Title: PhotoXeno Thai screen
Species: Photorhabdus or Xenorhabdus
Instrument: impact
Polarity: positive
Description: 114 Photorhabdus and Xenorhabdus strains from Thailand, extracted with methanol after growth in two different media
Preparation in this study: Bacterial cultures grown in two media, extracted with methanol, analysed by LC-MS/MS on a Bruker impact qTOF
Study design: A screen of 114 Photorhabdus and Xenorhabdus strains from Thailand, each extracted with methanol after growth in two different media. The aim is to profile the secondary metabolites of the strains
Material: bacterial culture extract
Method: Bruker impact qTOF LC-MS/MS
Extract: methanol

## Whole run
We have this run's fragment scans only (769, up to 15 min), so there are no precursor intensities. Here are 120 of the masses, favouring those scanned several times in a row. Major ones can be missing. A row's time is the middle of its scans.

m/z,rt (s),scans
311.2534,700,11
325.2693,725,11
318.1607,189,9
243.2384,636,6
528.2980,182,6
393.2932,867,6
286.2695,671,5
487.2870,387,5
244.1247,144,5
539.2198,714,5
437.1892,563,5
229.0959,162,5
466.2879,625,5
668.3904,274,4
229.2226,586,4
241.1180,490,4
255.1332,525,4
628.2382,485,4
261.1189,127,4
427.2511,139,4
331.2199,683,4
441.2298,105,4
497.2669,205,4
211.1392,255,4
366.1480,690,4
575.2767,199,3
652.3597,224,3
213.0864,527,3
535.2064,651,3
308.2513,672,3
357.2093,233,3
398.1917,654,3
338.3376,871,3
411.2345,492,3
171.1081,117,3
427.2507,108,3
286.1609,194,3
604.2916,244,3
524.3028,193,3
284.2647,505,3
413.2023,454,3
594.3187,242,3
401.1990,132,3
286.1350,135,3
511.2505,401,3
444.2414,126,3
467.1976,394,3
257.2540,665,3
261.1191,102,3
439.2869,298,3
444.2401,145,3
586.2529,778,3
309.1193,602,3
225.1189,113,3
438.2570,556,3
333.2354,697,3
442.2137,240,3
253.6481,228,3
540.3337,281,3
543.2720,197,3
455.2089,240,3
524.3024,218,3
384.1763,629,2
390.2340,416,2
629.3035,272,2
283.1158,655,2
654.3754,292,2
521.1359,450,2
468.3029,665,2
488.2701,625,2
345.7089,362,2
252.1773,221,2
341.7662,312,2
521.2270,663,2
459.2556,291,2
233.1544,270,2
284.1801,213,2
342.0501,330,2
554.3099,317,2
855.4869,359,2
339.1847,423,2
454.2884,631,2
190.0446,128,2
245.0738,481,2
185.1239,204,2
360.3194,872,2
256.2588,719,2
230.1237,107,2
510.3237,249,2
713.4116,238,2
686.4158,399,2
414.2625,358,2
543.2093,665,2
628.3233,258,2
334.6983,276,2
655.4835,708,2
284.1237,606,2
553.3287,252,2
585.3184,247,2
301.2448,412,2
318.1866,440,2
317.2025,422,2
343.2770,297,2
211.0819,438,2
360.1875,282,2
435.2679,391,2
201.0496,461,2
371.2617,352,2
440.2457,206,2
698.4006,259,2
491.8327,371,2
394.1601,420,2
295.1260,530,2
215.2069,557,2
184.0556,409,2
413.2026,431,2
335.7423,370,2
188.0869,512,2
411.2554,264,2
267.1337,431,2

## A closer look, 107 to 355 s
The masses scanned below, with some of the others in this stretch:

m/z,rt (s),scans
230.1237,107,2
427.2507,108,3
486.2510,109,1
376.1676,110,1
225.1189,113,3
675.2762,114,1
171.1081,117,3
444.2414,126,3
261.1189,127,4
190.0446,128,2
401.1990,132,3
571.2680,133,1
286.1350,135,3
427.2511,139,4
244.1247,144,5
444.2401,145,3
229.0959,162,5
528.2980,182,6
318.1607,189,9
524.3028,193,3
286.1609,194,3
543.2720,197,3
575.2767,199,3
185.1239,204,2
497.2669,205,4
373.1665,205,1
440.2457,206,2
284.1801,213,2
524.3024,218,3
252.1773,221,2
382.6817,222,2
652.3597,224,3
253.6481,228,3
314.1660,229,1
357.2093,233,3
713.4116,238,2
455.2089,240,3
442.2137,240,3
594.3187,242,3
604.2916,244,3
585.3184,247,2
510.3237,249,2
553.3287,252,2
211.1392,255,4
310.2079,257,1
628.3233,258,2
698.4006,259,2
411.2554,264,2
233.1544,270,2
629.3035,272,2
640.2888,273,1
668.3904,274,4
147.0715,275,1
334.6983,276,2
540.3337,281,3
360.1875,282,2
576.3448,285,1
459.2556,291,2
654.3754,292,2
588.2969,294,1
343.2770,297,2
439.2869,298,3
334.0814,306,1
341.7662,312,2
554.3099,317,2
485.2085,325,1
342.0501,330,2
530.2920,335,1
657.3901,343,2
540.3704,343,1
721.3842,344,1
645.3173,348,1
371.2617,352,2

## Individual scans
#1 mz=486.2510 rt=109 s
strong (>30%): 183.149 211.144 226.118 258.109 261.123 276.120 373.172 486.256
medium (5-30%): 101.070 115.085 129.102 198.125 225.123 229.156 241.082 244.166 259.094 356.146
C21H36N5O8+; most likely C21H35N5O8 as [M+H]+. No structure assigned. (p = 0.99).
Peak assignments:
486.256 = C21H36N5O8+ precursor
226.118 = C10H16N3O3+
225.123 = C11H17N2O3+
211.144 = C11H19N2O2+
183.149 = C10H19N2O+
129.102 = C6H13N2O+
115.085 = C5H11N2O+
101.070 = C4H9N2O+
Ranked candidates for C21H35N5O8 [M+H]+:
5% CCC(C)C(N)C(=O)N1CCCC1C(=O)NC(CCC(N)=O)C(=O)NC(CCC(=O)O)C(=O)O (in silico)
5% CC(C)CC(N)C(=O)N1CCCC1C(=O)NC(CCC(N)=O)C(=O)NC(CCC(=O)O)C(=O)O (in silico)
90% something else

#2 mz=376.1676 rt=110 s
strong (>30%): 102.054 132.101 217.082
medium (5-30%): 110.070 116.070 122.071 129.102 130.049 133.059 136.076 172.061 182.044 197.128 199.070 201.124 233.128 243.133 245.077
C15H26N3O8+; most likely C15H25N3O8 as [M+H]+. No structure assigned. (p = 0.93).
Peak assignments:
243.133 = C11H19N2O4+ (loss of C4H7NO4)
233.128 = C13H17N2O2+
217.082 = C8H13N2O5+ (loss of C7H13NO3)
199.070 = C8H11N2O4+ (loss of C7H15NO4)
197.128 = C10H17N2O2+ (loss of C5H9NO6)
182.044 = C8H8NO4+ (loss of C7H18N2O4)
172.061 = C7H10NO4+
136.076 = C8H10NO+
133.059 = C4H9N2O3+
132.101 = C6H14NO2+
130.049 = C5H8NO3+
129.102 = C6H13N2O+
122.071 = C6H8N3+
116.070 = C5H10NO2+
110.070 = C5H8N3+
102.054 = C4H8NO2+
Ranked candidates for C15H25N3O8 [M+H]+:
7% Asp-Glu-Ile, CCC(C)C(NC(=O)C(CCC(=O)O)NC(=O)C(N)CC(=O)O)C(=O)O
6% Asp-Glu-Leu, CC(C)CC(NC(=O)C(CCC(=O)O)NC(=O)C(N)CC(=O)O)C(=O)O
87% something else

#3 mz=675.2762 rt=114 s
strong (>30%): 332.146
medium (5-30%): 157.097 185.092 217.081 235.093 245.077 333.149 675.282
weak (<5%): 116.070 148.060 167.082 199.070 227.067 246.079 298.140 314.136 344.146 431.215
Composition C27H43N6O14+; not identified further. (p = 0.99).
Peak assignments:
675.282 = C27H43N6O14+ precursor
185.092 = C8H13N2O3+
157.097 = C7H13N2O2+

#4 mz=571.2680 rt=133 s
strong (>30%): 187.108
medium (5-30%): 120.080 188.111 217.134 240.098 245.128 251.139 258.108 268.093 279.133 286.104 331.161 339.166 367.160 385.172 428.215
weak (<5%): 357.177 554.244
C24H39N6O10+; most likely C24H38N6O10 as [M+H]+. No structure assigned. (p = 0.78).
Peak assignments:
554.244 = C24H36N5O10+ (loss of NH3)
217.134 = C13H17N2O+
187.108 = C8H15N2O3+

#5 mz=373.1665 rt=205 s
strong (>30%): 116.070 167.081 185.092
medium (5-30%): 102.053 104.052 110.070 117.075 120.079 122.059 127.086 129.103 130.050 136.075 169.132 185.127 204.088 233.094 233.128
Low-mass fragments fit 129.103 C6H13N2O+, 116.070 C5H10NO2+, 102.053 C4H8NO2+. Candidate ion formulas, none certain: C19H25N4O2S+, score 0.23.

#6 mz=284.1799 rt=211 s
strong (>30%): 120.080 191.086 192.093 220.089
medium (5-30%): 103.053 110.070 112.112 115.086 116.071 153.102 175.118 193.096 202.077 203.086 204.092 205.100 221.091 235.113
Low-mass fragments fit 116.071 C5H10NO2+, 115.086 C5H11N2O+, 112.112 C7H14N+.

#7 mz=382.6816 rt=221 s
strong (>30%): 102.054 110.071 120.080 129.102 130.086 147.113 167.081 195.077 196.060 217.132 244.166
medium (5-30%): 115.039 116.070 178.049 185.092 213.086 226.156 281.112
Low-mass fragments fit 116.070 C5H10NO2+, 102.054 C4H8NO2+.

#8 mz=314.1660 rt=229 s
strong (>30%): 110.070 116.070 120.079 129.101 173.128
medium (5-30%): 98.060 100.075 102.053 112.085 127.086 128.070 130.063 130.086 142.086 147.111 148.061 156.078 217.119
Low-mass fragments fit 147.111 C6H15N2O2+, 116.070 C5H10NO2+, 102.053 C4H8NO2+.

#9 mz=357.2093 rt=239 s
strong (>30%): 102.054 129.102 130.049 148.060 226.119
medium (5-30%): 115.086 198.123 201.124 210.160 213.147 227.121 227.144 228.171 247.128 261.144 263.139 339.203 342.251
C16H29N4O5+; most likely C16H28N4O5 as [M+H]+. No structure assigned. A better scan would help confirm this. (p = 0.83).
Peak assignments:
339.203 = C16H27N4O4+ (loss of H2O)
263.139 = C14H19N2O3+
261.144 = C11H21N2O5+ (loss of C5H8N2)
247.128 = C10H19N2O5+ (loss of C6H10N2)
228.171 = C11H22N3O2+ (loss of C5H7NO3)
213.147 = C12H21O3+ (loss of C4H8N4O2)
210.160 = C11H20N3O+ (loss of C5H9NO4)
201.124 = C9H17N2O3+ (loss of C7H12N2O2)
198.123 = C9H16N3O2+ (loss of C7H13NO3)
148.060 = C5H10NO4+
130.049 = C5H8NO3+
129.102 = C6H13N2O+
115.086 = C5H11N2O+
102.054 = C4H8NO2+
Ranked candidates for C16H28N4O5 [M+H]+:
14% Pro-Gln-Ile, CCC(C)C(NC(=O)C(CCC(N)=O)NC(=O)C1CCCN1)C(=O)O
86% something else

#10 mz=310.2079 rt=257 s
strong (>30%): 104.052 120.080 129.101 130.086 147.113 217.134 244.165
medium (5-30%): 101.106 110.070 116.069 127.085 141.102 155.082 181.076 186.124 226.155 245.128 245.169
Low-mass fragments fit 116.069 C5H10NO2+, 101.106 C5H13N2+.

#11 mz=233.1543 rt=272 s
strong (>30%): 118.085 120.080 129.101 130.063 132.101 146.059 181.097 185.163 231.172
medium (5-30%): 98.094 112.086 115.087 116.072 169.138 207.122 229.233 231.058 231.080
Mass differences fit CH2O2 + H2O to 169.138.

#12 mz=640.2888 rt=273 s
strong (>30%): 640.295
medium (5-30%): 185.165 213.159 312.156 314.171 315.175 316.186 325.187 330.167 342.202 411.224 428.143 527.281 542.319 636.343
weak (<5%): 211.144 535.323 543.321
Composition C30H43N5NaO9+; not identified further. Another ion of the same compound would help confirm this. (p = 0.92).
Peak assignments:
640.295 = C30H43N5NaO9+ precursor
185.165 = C10H21N2O+

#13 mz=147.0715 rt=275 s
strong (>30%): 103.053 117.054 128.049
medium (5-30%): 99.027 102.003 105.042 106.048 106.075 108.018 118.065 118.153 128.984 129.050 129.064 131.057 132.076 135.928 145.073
Unknown.

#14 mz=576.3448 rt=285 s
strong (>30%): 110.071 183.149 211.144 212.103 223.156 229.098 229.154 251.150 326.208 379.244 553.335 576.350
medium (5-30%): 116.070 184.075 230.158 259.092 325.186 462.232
Tentatively CC(C)CC(NC(=O)C1CCCN1C(=O)C(CC(C)C)NC(=O)C(N)Cc1cnc[nH]1)C(=O)N1CCCC1C(=O)O or a related isomer (C28H45N7O6, [M+H]+). (p = 0.51).
Peak assignments:
576.350 = C28H46N7O6+ precursor
462.232 = C22H32N5O6+ (loss of C6H14N2)
229.154 = C11H21N2O3+
211.144 = C11H19N2O2+
184.075 = C12H10NO+
183.149 = C10H19N2O+
116.070 = C5H10NO2+
110.071 = C5H8N3+

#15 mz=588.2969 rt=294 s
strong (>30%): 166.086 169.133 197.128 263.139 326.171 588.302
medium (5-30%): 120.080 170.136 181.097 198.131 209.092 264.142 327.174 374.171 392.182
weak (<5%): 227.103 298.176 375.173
[M+H]+ of C29H41N5O8; probably CC(C)C(NC(=O)C1CCCN1)C(=O)NC(CCC(=O)O)C(=O)N1CCCC1C(=O)NC(Cc1ccccc1)C(=O)O or a near isomer. (p = 0.80). Likely class: Polypeptides.
Peak assignments:
588.302 = C29H42N5O8+ precursor
374.171 = C19H24N3O5+
209.092 = C10H13N2O3+
197.128 = C10H17N2O2+
181.097 = C9H13N2O2+
169.133 = C9H17N2O+
166.086 = C9H12NO2+

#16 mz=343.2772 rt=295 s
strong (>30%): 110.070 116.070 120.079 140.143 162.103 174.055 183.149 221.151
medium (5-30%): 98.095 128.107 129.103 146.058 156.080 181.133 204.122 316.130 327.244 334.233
C16H35N6O2+; most likely C16H34N6O2 as [M+H]+. No structure assigned. (p = 0.71).
Peak assignments:
183.149 = C10H19N2O+ (loss of C6H16N4O)
181.133 = C10H17N2O+ (loss of C6H18N4O)
174.055 = C10H8NO2+
162.103 = C9H12N3+
156.080 = C11H10N+
146.058 = C9H8NO+
140.143 = C9H18N+
129.103 = C6H13N2O+
128.107 = C7H14NO+
116.070 = C5H10NO2+
110.070 = C5H8N3+
98.095 = C6H12N+

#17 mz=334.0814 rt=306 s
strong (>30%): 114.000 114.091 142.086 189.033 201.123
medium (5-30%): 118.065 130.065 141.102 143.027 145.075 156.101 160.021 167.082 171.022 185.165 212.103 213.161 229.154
Low-mass fragments fit 130.065 C9H8N+.

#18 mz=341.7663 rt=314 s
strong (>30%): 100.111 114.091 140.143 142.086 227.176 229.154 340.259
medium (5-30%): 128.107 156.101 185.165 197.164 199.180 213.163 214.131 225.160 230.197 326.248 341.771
Low-mass fragments fit 140.143 C9H18N+, 100.111 C6H14N+.

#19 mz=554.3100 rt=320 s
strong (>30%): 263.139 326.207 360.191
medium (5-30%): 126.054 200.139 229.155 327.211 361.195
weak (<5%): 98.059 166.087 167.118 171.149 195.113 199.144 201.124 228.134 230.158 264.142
C26H44N5O8+; most likely C26H43N5O8 as [M+H]+. No structure assigned. A better scan would help confirm this. (p = 0.81).
Peak assignments:
229.155 = C11H21N2O3+
200.139 = C9H18N3O2+
195.113 = C10H15N2O2+
171.149 = C9H19N2O+
126.054 = C6H8NO2+
Ranked candidates for C26H43N5O8 [M+H]+:
7% CCC(C)C(NC(=O)C1CCCN1C(=O)C1CCCN1C(=O)C(NC(=O)C(N)CC(=O)O)C(C)CC)C(=O)O (in silico)
3% CCC(C)C(NC(=O)C(N)CC(=O)O)C(=O)N1CCCC1C(=O)N1CCCC1C(=O)NC(CC(C)C)C(=O)O (in silico)
90% something else

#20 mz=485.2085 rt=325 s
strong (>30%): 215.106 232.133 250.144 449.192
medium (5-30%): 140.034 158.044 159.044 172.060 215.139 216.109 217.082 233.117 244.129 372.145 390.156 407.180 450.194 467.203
C22H33N2O10+; most likely C22H32N2O10 as [M+H]+. No structure assigned. (p = 0.99).
Peak assignments:
467.203 = C22H31N2O9+ (loss of H2O)
449.192 = C22H29N2O8+ (loss of 2 H2O)
407.180 = C20H27N2O7+ (loss of C2H6O3)
390.156 = C20H24NO7+
372.145 = C20H22NO6+
250.144 = C14H20NO3+
233.117 = C14H17O3+
232.133 = C14H18NO2+
217.082 = C8H13N2O5+
215.139 = C10H19N2O3+
215.106 = C14H15O2+
172.060 = C7H10NO4+
159.044 = C10H7O2+
158.044 = C6H8NO4+
140.034 = C6H6NO3+
Ranked candidates for C22H32N2O10 [M+H]+:
18% CC(=O)NC(CC(=O)O)C(O)C(O)C(=O)NC(CC(C)C)C(O)Cc1cccc(O)c1C(=O)O (in silico)
82% something else

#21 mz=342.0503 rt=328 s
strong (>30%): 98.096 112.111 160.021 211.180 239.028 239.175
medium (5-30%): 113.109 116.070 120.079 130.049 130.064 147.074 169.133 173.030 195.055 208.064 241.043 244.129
Ion formula probably C16H12N3O4S+. A better scan would help confirm this.

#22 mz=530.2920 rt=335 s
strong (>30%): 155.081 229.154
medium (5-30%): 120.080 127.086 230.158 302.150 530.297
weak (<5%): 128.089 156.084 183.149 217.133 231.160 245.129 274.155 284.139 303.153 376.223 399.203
C27H40N5O6+; most likely C27H39N5O6 as [M+H]+. No structure assigned. (p = 0.99). Likely class: Polypeptides.
Peak assignments:
530.297 = C27H40N5O6+ precursor
302.150 = C16H20N3O3+
229.154 = C11H21N2O3+
155.081 = C7H11N2O2+
127.086 = C6H11N2O+
Ranked candidates for C27H39N5O6 [M+H]+:
49% CCC(C)C(NC(=O)C1CCCN1C(=O)C(Cc1ccccc1)NC(=O)C1CCCN1C(=O)CN)C(=O)O
21% CC(C)CC(NC(=O)C1CCCN1C(=O)C(Cc1ccccc1)NC(=O)C1CCCN1C(=O)CN)C(=O)O
30% something else

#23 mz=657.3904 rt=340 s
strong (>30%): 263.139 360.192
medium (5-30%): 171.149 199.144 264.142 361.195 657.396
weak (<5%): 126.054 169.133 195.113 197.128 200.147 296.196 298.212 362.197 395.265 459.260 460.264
[M+H]+ of C34H52N6O7; probably CC(C)C(N)C(=O)NC(C(=O)NC(C(=O)N1CCCC1C(=O)N1CCCC1C(=O)NC(Cc1ccccc1)C(=O)O)C(C)C)C(C)C or a near isomer. (p = 0.72).
Peak assignments:
657.396 = C34H53N6O7+ precursor
459.260 = C24H35N4O5+ (loss of C10H18N2O2)
199.144 = C10H19N2O2+
197.128 = C10H17N2O2+
171.149 = C9H19N2O+

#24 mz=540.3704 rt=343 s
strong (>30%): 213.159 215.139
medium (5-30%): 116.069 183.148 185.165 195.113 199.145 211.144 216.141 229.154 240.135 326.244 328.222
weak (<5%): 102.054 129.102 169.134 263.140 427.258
C27H50N5O6+; most likely C27H49N5O6 as [M+H]+. No structure assigned. (p = 0.92).
Peak assignments:
328.222 = C16H30N3O4+
326.244 = C17H32N3O3+
229.154 = C11H21N2O3+
213.159 = C11H21N2O2+
211.144 = C11H19N2O2+
195.113 = C10H15N2O2+
185.165 = C10H21N2O+
183.148 = C10H19N2O+
116.069 = C5H10NO2+

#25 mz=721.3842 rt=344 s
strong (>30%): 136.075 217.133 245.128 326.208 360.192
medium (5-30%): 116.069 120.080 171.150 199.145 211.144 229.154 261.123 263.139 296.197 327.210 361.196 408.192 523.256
C38H53N6O8+; most likely C38H52N6O8 as [M+H]+. No structure assigned. (p = 0.99).
Peak assignments:
523.256 = C28H35N4O6+ (loss of C10H18N2O2)
245.128 = C14H17N2O2+
229.154 = C11H21N2O3+
217.133 = C13H17N2O+
211.144 = C11H19N2O2+
171.150 = C9H19N2O+
136.075 = C8H10NO+
116.069 = C5H10NO2+

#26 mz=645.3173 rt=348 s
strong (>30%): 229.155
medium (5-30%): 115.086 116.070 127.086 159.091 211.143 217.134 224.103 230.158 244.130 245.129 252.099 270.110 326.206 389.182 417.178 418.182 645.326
Low-mass fragments fit 116.070 C5H10NO2+, 115.086 C5H11N2O+.

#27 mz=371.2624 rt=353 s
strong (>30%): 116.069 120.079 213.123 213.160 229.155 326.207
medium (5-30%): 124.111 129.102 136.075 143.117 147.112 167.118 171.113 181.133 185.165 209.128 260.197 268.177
Ion formula probably C23H35N2O2+. A better scan would help confirm this. (p = 0.60).
Peak assignments:
326.207 = C21H28NO2+ (loss of C2H7N)
260.197 = C17H26NO+ (loss of C6H9NO)
229.155 = C16H21O+ (loss of C7H14N2O)
209.128 = C11H17N2O2+ (loss of C12H18)
185.165 = C10H21N2O+ (loss of C13H14O)
181.133 = C10H17N2O+ (loss of C13H18O)
171.113 = C8H15N2O2+
167.118 = C9H15N2O+
147.112 = C6H15N2O2+
143.117 = C7H15N2O+
136.075 = C8H10NO+
129.102 = C6H13N2O+
124.111 = C8H14N+
116.069 = C5H10NO2+

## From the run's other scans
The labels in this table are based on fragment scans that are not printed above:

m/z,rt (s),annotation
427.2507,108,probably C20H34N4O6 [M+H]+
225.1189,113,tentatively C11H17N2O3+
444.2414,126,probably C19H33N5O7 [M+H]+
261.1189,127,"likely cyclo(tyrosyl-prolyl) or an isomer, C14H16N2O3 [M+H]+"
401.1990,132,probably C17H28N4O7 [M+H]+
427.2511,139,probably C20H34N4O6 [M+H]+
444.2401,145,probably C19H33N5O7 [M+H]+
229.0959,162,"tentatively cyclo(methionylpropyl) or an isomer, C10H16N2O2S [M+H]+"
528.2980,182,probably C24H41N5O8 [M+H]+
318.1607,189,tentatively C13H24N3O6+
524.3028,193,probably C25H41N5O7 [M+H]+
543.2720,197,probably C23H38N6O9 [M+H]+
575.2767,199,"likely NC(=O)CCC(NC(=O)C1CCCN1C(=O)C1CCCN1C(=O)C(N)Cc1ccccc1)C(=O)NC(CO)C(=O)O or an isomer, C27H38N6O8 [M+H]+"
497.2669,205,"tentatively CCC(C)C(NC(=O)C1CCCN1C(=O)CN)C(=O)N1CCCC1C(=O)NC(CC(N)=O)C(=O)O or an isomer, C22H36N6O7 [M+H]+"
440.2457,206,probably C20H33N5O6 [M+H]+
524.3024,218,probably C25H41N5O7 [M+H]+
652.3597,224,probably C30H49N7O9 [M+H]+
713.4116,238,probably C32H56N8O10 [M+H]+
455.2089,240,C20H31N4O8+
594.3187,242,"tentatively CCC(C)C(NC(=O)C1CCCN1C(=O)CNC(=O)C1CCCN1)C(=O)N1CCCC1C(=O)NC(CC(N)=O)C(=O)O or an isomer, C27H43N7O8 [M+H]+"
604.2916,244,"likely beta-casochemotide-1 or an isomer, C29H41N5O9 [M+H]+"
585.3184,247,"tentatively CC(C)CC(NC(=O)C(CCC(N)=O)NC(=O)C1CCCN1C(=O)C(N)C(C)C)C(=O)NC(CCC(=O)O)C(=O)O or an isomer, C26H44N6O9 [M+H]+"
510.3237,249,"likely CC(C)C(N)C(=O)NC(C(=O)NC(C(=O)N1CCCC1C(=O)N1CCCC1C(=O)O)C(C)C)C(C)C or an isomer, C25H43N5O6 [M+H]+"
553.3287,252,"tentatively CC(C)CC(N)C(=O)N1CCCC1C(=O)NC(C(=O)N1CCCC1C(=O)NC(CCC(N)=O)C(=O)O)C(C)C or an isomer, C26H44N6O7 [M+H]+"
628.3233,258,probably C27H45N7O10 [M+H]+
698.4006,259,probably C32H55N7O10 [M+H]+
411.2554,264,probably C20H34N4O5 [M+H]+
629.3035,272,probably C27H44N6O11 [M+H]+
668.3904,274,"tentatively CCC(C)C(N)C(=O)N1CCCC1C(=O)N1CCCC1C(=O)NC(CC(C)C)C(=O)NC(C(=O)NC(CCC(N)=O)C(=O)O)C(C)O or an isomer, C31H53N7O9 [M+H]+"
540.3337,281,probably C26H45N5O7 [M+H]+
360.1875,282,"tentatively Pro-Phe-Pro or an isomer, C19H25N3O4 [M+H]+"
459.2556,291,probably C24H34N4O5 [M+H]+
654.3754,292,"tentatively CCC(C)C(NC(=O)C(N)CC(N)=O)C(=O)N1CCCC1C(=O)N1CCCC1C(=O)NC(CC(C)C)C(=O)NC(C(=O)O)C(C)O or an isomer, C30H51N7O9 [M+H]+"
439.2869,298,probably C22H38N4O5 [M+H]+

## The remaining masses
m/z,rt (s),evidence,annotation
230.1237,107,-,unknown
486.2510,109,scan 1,probably C21H35N5O8 [M+H]+
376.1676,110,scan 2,probably C15H25N3O8 [M+H]+
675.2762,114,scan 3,C27H43N6O14+
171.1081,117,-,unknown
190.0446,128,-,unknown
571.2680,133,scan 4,probably C24H38N6O10 [M+H]+
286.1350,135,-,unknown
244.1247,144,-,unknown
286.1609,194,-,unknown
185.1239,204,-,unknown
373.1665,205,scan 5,unknown
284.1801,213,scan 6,unknown
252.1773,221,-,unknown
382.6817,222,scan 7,unknown
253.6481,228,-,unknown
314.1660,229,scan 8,unknown
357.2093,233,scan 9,probably C16H28N4O5 [M+H]+
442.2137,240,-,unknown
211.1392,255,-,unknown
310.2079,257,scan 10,unknown
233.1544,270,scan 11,unknown
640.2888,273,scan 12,probably C30H43N5NaO9+
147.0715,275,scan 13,unknown
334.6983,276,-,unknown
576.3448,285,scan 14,"tentatively CC(C)CC(NC(=O)C1CCCN1C(=O)C(CC(C)C)NC(=O)C(N)Cc1cnc[nH]1)C(=O)N1CCCC1C(=O)O or an isomer, C28H45N7O6 [M+H]+"
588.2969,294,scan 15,"likely CC(C)C(NC(=O)C1CCCN1)C(=O)NC(CCC(=O)O)C(=O)N1CCCC1C(=O)NC(Cc1ccccc1)C(=O)O or an isomer, C29H41N5O8 [M+H]+"
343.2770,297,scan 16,probably C16H34N6O2 [M+H]+
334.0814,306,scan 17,unknown
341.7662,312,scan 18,unknown
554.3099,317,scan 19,probably C26H43N5O8 [M+H]+
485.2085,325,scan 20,probably C22H32N2O10 [M+H]+
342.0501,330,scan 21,tentatively C16H12N3O4S+
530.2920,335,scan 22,probably C27H39N5O6 [M+H]+
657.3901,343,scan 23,"likely CC(C)C(N)C(=O)NC(C(=O)NC(C(=O)N1CCCC1C(=O)N1CCCC1C(=O)NC(Cc1ccccc1)C(=O)O)C(C)C)C(C)C or an isomer, C34H52N6O7 [M+H]+"
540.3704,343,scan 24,probably C27H49N5O6 [M+H]+
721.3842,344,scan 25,probably C38H52N6O8 [M+H]+
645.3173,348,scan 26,unknown
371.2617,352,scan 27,tentatively C23H35N2O2+